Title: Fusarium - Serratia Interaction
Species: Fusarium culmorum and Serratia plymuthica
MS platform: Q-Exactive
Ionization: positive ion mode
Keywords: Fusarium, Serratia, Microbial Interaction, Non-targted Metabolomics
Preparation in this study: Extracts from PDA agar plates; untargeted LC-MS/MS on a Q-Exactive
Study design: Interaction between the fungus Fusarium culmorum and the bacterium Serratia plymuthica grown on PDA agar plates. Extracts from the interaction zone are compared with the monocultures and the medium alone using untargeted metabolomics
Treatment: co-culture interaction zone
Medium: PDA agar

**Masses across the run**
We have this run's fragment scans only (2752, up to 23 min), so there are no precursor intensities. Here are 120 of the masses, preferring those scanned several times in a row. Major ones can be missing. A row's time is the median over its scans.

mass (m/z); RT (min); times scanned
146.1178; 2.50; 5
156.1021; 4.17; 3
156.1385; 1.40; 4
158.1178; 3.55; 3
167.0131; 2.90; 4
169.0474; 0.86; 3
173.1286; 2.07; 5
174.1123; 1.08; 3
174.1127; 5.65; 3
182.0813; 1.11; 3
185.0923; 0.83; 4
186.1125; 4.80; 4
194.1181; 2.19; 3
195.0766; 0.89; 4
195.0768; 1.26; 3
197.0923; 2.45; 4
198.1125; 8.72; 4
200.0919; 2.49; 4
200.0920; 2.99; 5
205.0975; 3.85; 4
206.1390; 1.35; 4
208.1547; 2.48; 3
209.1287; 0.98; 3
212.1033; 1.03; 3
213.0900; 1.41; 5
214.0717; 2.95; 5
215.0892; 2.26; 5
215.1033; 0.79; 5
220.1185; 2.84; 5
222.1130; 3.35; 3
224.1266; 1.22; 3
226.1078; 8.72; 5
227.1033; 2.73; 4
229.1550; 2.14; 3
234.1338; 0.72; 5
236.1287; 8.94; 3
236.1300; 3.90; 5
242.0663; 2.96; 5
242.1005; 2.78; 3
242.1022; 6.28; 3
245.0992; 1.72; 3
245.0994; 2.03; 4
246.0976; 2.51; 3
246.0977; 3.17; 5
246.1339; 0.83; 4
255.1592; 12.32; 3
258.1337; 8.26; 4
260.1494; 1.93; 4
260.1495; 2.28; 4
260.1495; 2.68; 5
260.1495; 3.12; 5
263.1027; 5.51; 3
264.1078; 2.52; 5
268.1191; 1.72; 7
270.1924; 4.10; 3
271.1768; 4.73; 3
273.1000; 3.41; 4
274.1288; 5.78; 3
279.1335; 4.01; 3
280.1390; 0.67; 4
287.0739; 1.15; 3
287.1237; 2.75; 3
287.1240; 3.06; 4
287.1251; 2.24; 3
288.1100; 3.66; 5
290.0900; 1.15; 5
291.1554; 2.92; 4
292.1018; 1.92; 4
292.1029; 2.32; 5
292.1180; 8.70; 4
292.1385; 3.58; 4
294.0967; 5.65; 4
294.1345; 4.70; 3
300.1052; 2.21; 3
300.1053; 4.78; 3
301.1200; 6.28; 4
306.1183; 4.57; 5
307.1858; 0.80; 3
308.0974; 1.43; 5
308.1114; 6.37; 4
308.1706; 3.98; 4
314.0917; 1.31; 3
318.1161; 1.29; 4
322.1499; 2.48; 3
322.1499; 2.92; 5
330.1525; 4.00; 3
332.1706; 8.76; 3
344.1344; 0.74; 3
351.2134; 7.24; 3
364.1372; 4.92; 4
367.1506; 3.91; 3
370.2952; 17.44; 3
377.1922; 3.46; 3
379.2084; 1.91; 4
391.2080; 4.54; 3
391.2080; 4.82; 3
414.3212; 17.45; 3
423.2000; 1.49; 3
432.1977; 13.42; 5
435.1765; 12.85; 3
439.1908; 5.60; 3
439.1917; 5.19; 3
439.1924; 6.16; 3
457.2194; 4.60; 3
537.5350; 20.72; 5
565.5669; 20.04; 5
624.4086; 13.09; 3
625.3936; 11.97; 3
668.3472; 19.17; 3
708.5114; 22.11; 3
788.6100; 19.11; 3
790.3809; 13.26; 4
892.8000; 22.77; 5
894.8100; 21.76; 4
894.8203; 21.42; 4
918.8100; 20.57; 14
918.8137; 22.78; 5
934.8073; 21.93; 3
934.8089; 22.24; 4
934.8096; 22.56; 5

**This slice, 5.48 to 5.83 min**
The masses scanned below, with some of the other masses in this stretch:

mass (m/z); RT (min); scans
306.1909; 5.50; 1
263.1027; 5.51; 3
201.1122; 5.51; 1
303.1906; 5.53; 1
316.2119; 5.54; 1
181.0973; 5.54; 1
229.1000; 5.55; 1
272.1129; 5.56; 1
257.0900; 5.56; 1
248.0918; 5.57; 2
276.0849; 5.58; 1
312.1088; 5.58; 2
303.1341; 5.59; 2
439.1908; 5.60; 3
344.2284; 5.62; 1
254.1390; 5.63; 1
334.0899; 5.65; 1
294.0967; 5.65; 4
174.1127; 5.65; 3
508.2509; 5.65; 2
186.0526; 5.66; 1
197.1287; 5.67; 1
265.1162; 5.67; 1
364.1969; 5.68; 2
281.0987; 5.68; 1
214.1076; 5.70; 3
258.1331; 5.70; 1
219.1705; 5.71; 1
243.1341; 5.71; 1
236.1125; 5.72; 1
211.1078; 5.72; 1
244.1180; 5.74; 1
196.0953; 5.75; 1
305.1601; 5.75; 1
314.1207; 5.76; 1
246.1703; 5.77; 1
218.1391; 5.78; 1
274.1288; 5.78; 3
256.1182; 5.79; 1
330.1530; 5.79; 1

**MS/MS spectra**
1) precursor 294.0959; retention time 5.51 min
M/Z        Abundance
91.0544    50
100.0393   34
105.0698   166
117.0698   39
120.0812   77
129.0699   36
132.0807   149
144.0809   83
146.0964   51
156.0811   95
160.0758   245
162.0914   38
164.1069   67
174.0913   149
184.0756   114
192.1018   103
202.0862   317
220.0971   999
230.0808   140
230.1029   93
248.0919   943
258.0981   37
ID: Ion formula C14H16NO6+; adduct and structure open.
Annotated peaks:
- 248.0919 C13H14NO4+ loss of CH2O2
- 230.0808 C13H12NO3+ loss of CH2O2 + H2O
- 220.0971 C12H14NO3+ loss of C2H2O3
- 202.0862 C12H12NO2+ loss of C2H4O4
- 192.1018 C11H14NO2+ loss of C3H2O4
- 184.0756 C12H10NO+ loss of C2H6O5
- 174.0913 C11H12NO+ loss of C3H4O5
- 164.1069 C10H14NO+ loss of C4H2O5
- 160.0758 C10H10NO+ loss of C4H6O5
- 156.0811 C11H10N+ loss of C3H6O6
- 146.0964 C10H12N+ loss of C4H4O6
- 144.0809 C10H10N+ loss of C4H6O6
- 132.0807 C9H10N+ loss of C5H6O6
- 120.0812 C8H10N+ loss of C6H6O6
- 105.0698 C8H9+ loss of C6H7NO6
- 91.0544 C7H7+

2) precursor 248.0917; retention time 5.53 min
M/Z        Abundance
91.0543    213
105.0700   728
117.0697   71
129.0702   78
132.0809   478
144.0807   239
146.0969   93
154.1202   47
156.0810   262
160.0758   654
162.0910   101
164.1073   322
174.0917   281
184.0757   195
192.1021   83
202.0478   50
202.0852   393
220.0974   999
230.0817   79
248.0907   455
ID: Ion formula C13H14NO4+; adduct and structure open.
Annotated peaks:
- 248.0907 precursor
- 230.0817 C13H12NO3+ loss of H2O
- 220.0974 C12H14NO3+ loss of CO
- 192.1021 C11H14NO2+ loss of C2O2
- 184.0757 C12H10NO+ loss of CH2O2 + H2O
- 174.0917 C11H12NO+ loss of C2H2O3
- 164.1073 C10H14NO+ loss of C3O3
- 162.0910 C10H12NO+ loss of C3H2O3
- 160.0758 C10H10NO+ loss of C3H4O3
- 156.0810 C11H10N+ loss of C2H4O4
- 146.0969 C10H12N+ loss of C3H2O4
- 144.0807 C10H10N+ loss of C3H4O4
- 132.0809 C9H10N+ loss of C4H4O4
- 129.0702 C10H9+ loss of C3H5NO4
- 117.0697 C9H9+ loss of C4H5NO4
- 105.0700 C8H9+ loss of C5H5NO4
- 91.0543 C7H7+ loss of C6H7NO4

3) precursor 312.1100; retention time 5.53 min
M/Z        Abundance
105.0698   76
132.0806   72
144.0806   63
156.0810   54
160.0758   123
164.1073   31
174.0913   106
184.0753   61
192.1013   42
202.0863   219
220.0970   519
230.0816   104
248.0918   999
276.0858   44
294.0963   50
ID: C14H18NO7+; most likely C14H17NO7 as [M+H]+. No structure assigned. Class: Carboxylic acids and derivatives.
Ranked candidates for C14H17NO7 [M+H]+:
- O=C(O)CC(O)C(NC(Cc1ccccc1)C(=O)O)C(=O)O (in silico) 0.09
- O=C(O)C(O)CC(NC(Cc1ccccc1)C(=O)O)C(=O)O (in silico) 0.06
- O=C(O)C(CCC(O)c1ccccc1)NC(C(=O)O)C(=O)O 0.03
- none of these 0.82
Annotated peaks:
- 294.0963 C14H16NO6+ loss of H2O
- 276.0858 C14H14NO5+ loss of 2 H2O
- 248.0918 C13H14NO4+ loss of CH2O2 + H2O
- 230.0816 C13H12NO3+
- 220.0970 C12H14NO3+ loss of C2H4O4
- 202.0863 C12H12NO2+ loss of C2H6O5
- 192.1013 C11H14NO2+ loss of C3H4O5
- 184.0753 C12H10NO+
- 174.0913 C11H12NO+ loss of C3H6O6
- 160.0758 C10H10NO+ loss of C4H8O6
- 156.0810 C11H10N+ loss of C3H8O7
- 144.0806 C10H10N+ loss of C4H8O7
- 132.0806 C9H10N+ loss of C5H8O7
- 105.0698 C8H9+

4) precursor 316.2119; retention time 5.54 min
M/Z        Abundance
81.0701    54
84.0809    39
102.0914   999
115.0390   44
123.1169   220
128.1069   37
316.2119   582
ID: C16H30NO5+; most likely C16H29NO5 as [M+H]+. No structure assigned.
Ranked candidates for C16H29NO5 [M+H]+:
- COC(=O)CCC(=O)OCCN1C(C)(C)CC(O)CC1(C)C 0.11
- CC1(C)CC(OC(=O)CCCC(=O)O)CC(C)(C)N1CCO (in silico) 0.03
- COC(=O)CCC(=O)OC1CC(C)(C)N(CCO)C(C)(C)C1 (in silico) 0.03
- none of these 0.83
Annotated peaks:
- 316.2119 precursor
- 123.1169 C9H15+ loss of C7H15NO5
- 115.0390 C5H7O3+
- 102.0914 C5H12NO+
- 81.0701 C6H9+

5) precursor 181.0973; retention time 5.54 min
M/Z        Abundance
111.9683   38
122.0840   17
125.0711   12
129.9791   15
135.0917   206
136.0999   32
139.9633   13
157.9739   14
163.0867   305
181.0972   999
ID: Ion formula C9H13N2O2+; adduct and structure open.
Annotated peaks:
- 181.0972 precursor
- 163.0867 C9H11N2O+ loss of H2O
- 136.0999 C8H12N2+•
- 135.0917 C8H11N2+ loss of CH2O2
- 125.0711 C6H9N2O+ loss of C3H4O

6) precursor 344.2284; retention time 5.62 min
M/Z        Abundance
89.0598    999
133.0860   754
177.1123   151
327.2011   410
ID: heptaethylene glycol, OCCOCCOCCOCCOCCOCCOCCO; C14H30O8, [M+NH4]+. No standard was run. Class: Organooxygen compounds.
Ranked candidates for C14H30O8 [M+NH4]+:
- heptaethylene glycol, OCCOCCOCCOCCOCCOCCOCCO 0.96
- none of these 0.04
Annotated peaks:
- 327.2011 C14H31O8+ loss of NH3
- 177.1123 C8H17O4+ (*CCOCCOCCOCCO)
- 133.0860 C6H13O3+ (*CCOCCOCCO)
- 89.0598 C4H9O2+ (*CCOCCO)

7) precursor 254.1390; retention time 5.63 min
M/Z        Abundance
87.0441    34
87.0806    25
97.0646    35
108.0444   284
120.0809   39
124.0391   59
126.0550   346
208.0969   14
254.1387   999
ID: Ion formula C13H20NO4+; adduct and structure open.
Annotated peaks:
- 254.1387 precursor
- 208.0969 C11H14NO3+ loss of C2H6O
- 126.0550 C6H8NO2+ loss of C7H12O2
- 124.0391 C6H6NO2+ loss of C7H14O2
- 120.0809 C8H10N+ loss of C5H10O4
- 108.0444 C6H6NO+ loss of C7H14O3
- 97.0646 C6H9O+ loss of C7H11NO3
- 87.0806 C5H11O+ loss of C8H9NO3
- 87.0441 C4H7O2+ loss of C9H13NO2

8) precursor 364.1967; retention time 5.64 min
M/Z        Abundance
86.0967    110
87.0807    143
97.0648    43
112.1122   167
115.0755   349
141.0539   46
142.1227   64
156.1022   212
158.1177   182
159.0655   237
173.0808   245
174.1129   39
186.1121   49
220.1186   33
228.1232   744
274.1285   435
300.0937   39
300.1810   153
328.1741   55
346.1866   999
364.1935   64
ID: C16H30NO8+; most likely C16H29NO8 as [M+H]+. No structure assigned.
Annotated peaks:
- 364.1935 precursor
- 346.1866 C16H28NO7+ loss of H2O
- 328.1741 C16H26NO6+ loss of 2 H2O
- 300.1810 C15H26NO5+ loss of CH2O2 + H2O
- 274.1285 C12H20NO6+ loss of C4H10O2
- 228.1232 C11H18NO4+ loss of C5H12O4
- 186.1121 C9H16NO3+ loss of C7H14O5
- 173.0808 C8H13O4+ loss of C8H17NO4
- 159.0655 C7H11O4+
- 158.1177 C8H16NO2+
- 156.1022 C8H14NO2+
- 142.1227 C8H16NO+
- 141.0539 C7H9O3+
- 115.0755 C6H11O2+
- 112.1122 C7H14N+
- 97.0648 C6H9O+
- 87.0807 C5H11O+
- 86.0967 C5H12N+

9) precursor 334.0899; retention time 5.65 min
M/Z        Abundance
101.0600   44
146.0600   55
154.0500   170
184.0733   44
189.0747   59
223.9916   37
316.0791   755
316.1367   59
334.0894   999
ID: Elutes with scan 3, and together they fit one molecule, C14H17NO7, as [M+H]+ there and [M+Na]+ here. So this ion is probably C14H17NNaO7+.
Annotated peaks:
- 334.0894 precursor
- 316.0791 C14H15NNaO6+ loss of H2O
- 154.0500 C7H8NO3+ loss of C7H9NaO4
- 146.0600 C9H8NO+ loss of C5H9NaO6
- 101.0600 C5H9O2+

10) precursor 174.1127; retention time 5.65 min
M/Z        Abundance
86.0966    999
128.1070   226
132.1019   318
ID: Tentatively N-acetyl-l-leucine, CC(=O)NC(CC(C)C)C(=O)O or a related isomer (C8H15NO3, [M+H]+). Class: Carboxylic acids and derivatives.
Annotated peaks:
- 132.1019 C6H14NO2+ loss of C2H2O
- 128.1070 C7H14NO+ loss of CH2O2
- 86.0966 C5H12N+ loss of C3H4O3

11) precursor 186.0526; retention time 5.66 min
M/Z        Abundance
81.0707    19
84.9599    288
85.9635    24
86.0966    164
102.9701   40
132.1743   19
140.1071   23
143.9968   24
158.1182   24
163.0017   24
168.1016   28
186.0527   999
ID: Best ion formula, uncertain: C9H9NNaO2+. This ion alone may not settle the call.

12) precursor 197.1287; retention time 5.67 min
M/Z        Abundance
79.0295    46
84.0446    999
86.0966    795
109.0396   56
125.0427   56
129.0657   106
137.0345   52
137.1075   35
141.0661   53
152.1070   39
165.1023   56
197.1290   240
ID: Ion formula C10H17N2O2+; adduct and structure open. Class: Carboxylic acids and derivatives. May be an in-source fragment.
Annotated peaks:
- 197.1290 precursor
- 165.1023 C9H13N2O+ loss of CH4O
- 141.0661 C6H9N2O2+ loss of C4H8
- 129.0657 C5H9N2O2+ loss of C5H8
- 109.0396 C5H5N2O+ loss of C5H12O
- 86.0966 C5H12N+ loss of C5H5NO2
- 84.0446 C4H6NO+ loss of C6H11NO
- 79.0295 C4H3N2+ loss of C6H14O2

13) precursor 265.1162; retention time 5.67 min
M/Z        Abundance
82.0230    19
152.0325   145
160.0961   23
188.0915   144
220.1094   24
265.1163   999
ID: Ion formula C11H18N2NaO4+; adduct and structure open. Class: Carboxylic acids and derivatives.
Annotated peaks:
- 265.1163 precursor
- 188.0915 C8H14NO4+ loss of C3H4NNa
- 160.0961 C7H14NO3+ loss of C4H4NNaO
- 152.0325 C5H7NNaO3+ loss of C6H11NO

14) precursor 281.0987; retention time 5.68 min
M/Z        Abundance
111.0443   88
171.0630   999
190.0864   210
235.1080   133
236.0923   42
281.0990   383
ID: Best ion formula, uncertain: C12H18NaO6+. This ion alone may not settle the call.
Annotated peaks:
- 281.0990 precursor
- 171.0630 C6H12NaO4+ loss of C6H6O2
- 111.0443 C6H7O2+ loss of C6H11NaO4

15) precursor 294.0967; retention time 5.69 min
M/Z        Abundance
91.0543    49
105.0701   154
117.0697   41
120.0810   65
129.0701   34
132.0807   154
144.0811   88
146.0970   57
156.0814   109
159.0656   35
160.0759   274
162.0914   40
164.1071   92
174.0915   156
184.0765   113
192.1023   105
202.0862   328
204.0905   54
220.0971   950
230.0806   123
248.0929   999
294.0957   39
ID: Ion formula C14H16NO6+; adduct and structure open.
Annotated peaks:
- 294.0957 precursor
- 248.0929 C13H14NO4+ loss of CH2O2
- 230.0806 C13H12NO3+ loss of CH2O2 + H2O
- 220.0971 C12H14NO3+ loss of C2H2O3
- 202.0862 C12H12NO2+ loss of C2H4O4
- 192.1023 C11H14NO2+ loss of C3H2O4
- 184.0765 C12H10NO+ loss of C2H6O5
- 174.0915 C11H12NO+ loss of C3H4O5
- 164.1071 C10H14NO+ loss of C4H2O5
- 160.0759 C10H10NO+ loss of C4H6O5
- 156.0814 C11H10N+ loss of C3H6O6
- 146.0970 C10H12N+ loss of C4H4O6
- 144.0811 C10H10N+ loss of C4H6O6
- 132.0807 C9H10N+ loss of C5H6O6
- 120.0810 C8H10N+ loss of C6H6O6
- 117.0697 C9H9+ loss of C5H7NO6
- 105.0701 C8H9+ loss of C6H7NO6
- 91.0543 C7H7+

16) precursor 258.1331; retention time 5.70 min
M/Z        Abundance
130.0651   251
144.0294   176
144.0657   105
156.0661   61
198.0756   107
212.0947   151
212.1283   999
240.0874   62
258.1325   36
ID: C12H20NO5+; most likely C12H19NO5 as [M+H]+. No structure assigned.
Ranked candidates for C12H19NO5 [M+H]+:
- COC(=O)C1CC(=O)N(C(CC(C)C)C(=O)O)C1 0.11
- CCC(C)C(C(=O)O)N1CC(C(=O)OC)CC1=O 0.06
- none of these 0.83
Annotated peaks:
- 258.1325 precursor
- 212.1283 C11H18NO3+ loss of CH2O2
- 198.0756 C9H12NO4+ loss of C3H8O
- 156.0661 C7H10NO3+ loss of C5H10O2
- 144.0657 C6H10NO3+ loss of C6H10O2
- 144.0294 C5H6NO4+ loss of C7H14O
- 130.0651 C9H8N+

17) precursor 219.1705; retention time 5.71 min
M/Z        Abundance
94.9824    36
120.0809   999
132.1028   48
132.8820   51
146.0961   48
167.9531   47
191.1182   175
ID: Best ion formula, uncertain: C10H23N2O3+. This ion alone may not settle the call.
Annotated peaks:
- 132.1028 C6H14NO2+ loss of C4H9NO
- 120.0809 C8H10N+

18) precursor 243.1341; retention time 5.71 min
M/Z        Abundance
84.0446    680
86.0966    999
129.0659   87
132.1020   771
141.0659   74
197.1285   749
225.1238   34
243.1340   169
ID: C11H19N2O4+; most likely C11H18N2O4 as [M+H]+. No structure assigned.
Ranked candidates for C11H18N2O4 [M+H]+:
- 3-(5-butan-2-yl-3,6-dioxopiperazin-2-yl)propanoic acid, CCC(C)C1NC(=O)C(CCC(=O)O)NC1=O 0.07
- PyroglutamylIsoleucine, CCC(C)C(NC(=O)C1CCC(=O)N1)C(=O)O 0.06
- Pyroglutamylleucine, CC(C)CC(NC(=O)C1CCC(=O)N1)C(=O)O 0.05
- none of these 0.82
Annotated peaks:
- 243.1340 precursor
- 197.1285 C10H17N2O2+ loss of CH2O2
- 141.0659 C6H9N2O2+ loss of C5H10O2
- 132.1020 C6H14NO2+ loss of C5H5NO2
- 129.0659 C5H9N2O2+ loss of C6H10O2
- 86.0966 C5H12N+ loss of C6H7NO4
- 84.0446 C4H6NO+ loss of C7H13NO3

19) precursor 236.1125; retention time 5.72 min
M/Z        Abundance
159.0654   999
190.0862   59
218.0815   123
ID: Tentatively triacetin, CC(=O)OCC(COC(C)=O)OC(C)=O (C9H14O6, [M+NH4]+).
Ranked candidates for C9H14O6 [M+NH4]+:
- triacetin, CC(=O)OCC(COC(C)=O)OC(C)=O 0.62
- none of these 0.38
Annotated peaks:
- 159.0654 C7H11O4+ loss of C2H7NO2

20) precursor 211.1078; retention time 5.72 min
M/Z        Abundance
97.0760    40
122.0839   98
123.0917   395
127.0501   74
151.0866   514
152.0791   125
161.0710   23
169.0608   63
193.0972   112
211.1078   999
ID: Ion formula C10H15N2O3+; adduct and structure open.
Annotated peaks:
- 211.1078 precursor
- 193.0972 C10H13N2O2+ loss of H2O
- 169.0608 C7H9N2O3+ loss of C3H6
- 161.0710 C9H9N2O+
- 151.0866 C8H11N2O+ loss of C2H4O2
- 127.0501 C5H7N2O2+ loss of C5H8O
- 123.0917 C7H11N2+ loss of C3H4O3
- 122.0839 C7H10N2+•
- 97.0760 C5H9N2+ loss of C5H6O3

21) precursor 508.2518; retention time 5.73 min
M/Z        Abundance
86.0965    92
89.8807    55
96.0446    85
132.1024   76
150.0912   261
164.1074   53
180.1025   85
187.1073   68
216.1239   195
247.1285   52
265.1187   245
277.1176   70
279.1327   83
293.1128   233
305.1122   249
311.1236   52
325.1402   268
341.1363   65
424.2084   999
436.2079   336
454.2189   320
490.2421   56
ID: Precursor loses 3 H2O to 454.2189. Low-mass fragments fit 164.1074 C10H14NO+, 132.1024 C6H14NO2+, 96.0446 C5H6NO+, 86.0965 C5H12N+.

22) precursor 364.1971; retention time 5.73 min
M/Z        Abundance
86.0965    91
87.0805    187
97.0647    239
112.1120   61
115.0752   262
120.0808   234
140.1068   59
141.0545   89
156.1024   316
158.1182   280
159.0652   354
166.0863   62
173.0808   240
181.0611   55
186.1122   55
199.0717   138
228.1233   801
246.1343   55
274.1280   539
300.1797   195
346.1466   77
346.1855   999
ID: C16H30NO8+; most likely C16H29NO8 as [M+H]+. No structure assigned.
Annotated peaks:
- 346.1855 C16H28NO7+ loss of H2O
- 300.1797 C15H26NO5+ loss of CH2O2 + H2O
- 274.1280 C12H20NO6+ loss of C4H10O2
- 246.1343 C11H20NO5+ loss of C5H10O3
- 228.1233 C11H18NO4+ loss of C5H12O4
- 186.1122 C9H16NO3+ loss of C7H14O5
- 173.0808 C8H13O4+ loss of C8H17NO4
- 166.0863 C9H12NO2+
- 159.0652 C7H11O4+
- 158.1182 C8H16NO2+
- 156.1024 C8H14NO2+
- 141.0545 C7H9O3+
- 140.1068 C8H14NO+
- 120.0808 C8H10N+
- 115.0752 C6H11O2+
- 112.1120 C7H14N+
- 97.0647 C6H9O+
- 87.0805 C5H11O+
- 86.0965 C5H12N+

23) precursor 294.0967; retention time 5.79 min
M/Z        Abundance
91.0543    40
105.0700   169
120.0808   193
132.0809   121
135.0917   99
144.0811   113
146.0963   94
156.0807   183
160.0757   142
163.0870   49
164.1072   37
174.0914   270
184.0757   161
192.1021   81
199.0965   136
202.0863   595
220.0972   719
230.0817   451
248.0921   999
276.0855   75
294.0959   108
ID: Ion formula C14H16NO6+; adduct and structure open.
Annotated peaks:
- 294.0959 precursor
- 276.0855 C14H14NO5+ loss of H2O
- 248.0921 C13H14NO4+ loss of CH2O2
- 230.0817 C13H12NO3+ loss of CH2O2 + H2O
- 220.0972 C12H14NO3+ loss of C2H2O3
- 202.0863 C12H12NO2+ loss of C2H4O4
- 192.1021 C11H14NO2+ loss of C3H2O4
- 184.0757 C12H10NO+ loss of C2H6O5
- 174.0914 C11H12NO+ loss of C3H4O5
- 160.0757 C10H10NO+ loss of C4H6O5
- 156.0807 C11H10N+ loss of C3H6O6
- 146.0963 C10H12N+ loss of C4H4O6
- 144.0811 C10H10N+ loss of C4H6O6
- 132.0809 C9H10N+ loss of C5H6O6
- 120.0808 C8H10N+ loss of C6H6O6
- 105.0700 C8H9+ loss of C6H7NO6
- 91.0543 C7H7+

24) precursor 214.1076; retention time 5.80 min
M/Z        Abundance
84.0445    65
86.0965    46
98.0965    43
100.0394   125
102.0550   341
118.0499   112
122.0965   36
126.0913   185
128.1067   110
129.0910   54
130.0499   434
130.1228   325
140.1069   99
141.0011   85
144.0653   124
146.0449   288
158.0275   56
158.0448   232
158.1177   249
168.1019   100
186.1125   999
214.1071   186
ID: Ion formula C10H16NO4+; adduct and structure open.
Annotated peaks:
- 214.1071 precursor
- 186.1125 C9H16NO3+ loss of CO
- 168.1019 C9H14NO2+ loss of CH2O2
- 158.1177 C8H16NO2+ loss of C2O2
- 158.0448 C6H8NO4+ loss of C4H8
- 146.0449 C5H8NO4+ loss of C5H8
- 144.0653 C6H10NO3+ loss of C4H6O
- 140.1069 C8H14NO+ loss of C2H2O3
- 130.1228 C7H16NO+ loss of C3O3
- 130.0499 C5H8NO3+ loss of C5H8O
- 129.0910 C7H13O2+ loss of C3H3NO2
- 128.1067 C7H14NO+ loss of C3H2O3
- 126.0913 C7H12NO+ loss of C3H4O3
- 118.0499 C4H8NO3+ loss of C6H8O
- 102.0550 C4H8NO2+ loss of C6H8O2
- 100.0394 C4H6NO2+ loss of C6H10O2
- 98.0965 C6H12N+ loss of C4H4O4
- 86.0965 C5H12N+ loss of C5H4O4
- 84.0445 C4H6NO+ loss of C6H10O3

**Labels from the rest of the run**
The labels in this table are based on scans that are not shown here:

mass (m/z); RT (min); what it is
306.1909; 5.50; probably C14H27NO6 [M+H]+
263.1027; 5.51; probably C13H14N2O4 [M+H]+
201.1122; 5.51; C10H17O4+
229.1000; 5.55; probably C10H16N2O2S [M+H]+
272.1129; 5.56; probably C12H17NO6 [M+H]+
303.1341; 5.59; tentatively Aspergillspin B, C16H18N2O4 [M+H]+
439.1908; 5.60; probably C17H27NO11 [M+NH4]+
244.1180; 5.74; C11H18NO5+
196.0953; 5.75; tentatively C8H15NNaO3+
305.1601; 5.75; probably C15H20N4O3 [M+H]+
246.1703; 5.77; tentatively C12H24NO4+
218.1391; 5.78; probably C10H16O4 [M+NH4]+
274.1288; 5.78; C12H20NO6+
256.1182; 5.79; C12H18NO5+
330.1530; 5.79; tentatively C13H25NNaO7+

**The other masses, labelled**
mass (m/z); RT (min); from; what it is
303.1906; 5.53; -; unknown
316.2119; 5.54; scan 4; probably C16H29NO5 [M+H]+
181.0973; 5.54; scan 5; C9H13N2O2+
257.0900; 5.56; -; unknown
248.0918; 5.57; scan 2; C13H14NO4+
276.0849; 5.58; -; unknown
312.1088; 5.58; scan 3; probably C14H17NO7 [M+H]+
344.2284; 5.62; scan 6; heptaethylene glycol, C14H30O8 [M+NH4]+, usually a lab contaminant
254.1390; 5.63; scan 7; C13H20NO4+
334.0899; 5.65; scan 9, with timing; probably [M+Na]+ of the molecule that gives 312.1088 (C14H17NO7)
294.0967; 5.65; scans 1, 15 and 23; C14H16NO6+
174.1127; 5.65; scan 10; tentatively N-acetyl-l-leucine or an isomer, C8H15NO3 [M+H]+
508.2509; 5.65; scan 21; unknown
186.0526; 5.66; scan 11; tentatively C9H9NNaO2+
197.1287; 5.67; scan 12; C10H17N2O2+
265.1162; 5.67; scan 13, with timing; probably [M+Na]+ of the molecule that gives 243.1341 (C11H18N2O4)
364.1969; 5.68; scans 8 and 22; probably C16H29NO8 [M+H]+
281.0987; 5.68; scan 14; tentatively C12H18NaO6+
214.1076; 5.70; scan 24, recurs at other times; C10H16NO4+ (perhaps background, or a peak's tail)
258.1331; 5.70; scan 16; probably C12H19NO5 [M+H]+
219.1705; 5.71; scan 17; tentatively C10H23N2O3+
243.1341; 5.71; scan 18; probably C11H18N2O4 [M+H]+
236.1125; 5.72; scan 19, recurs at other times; tentatively triacetin, C9H14O6 [M+NH4]+ (perhaps background, or a peak's tail)
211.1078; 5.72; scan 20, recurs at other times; C10H15N2O3+ (perhaps background, or a peak's tail)
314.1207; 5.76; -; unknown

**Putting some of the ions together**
- At 5.58 min, 2 masses probably come from one molecule, C14H17NO7: 312.1088 [M+H]+ and 334.0899 [M+Na]+.
- At 5.71 min, 2 masses probably come from one molecule, C11H18N2O4: 243.1341 [M+H]+ and 265.1162 [M+Na]+.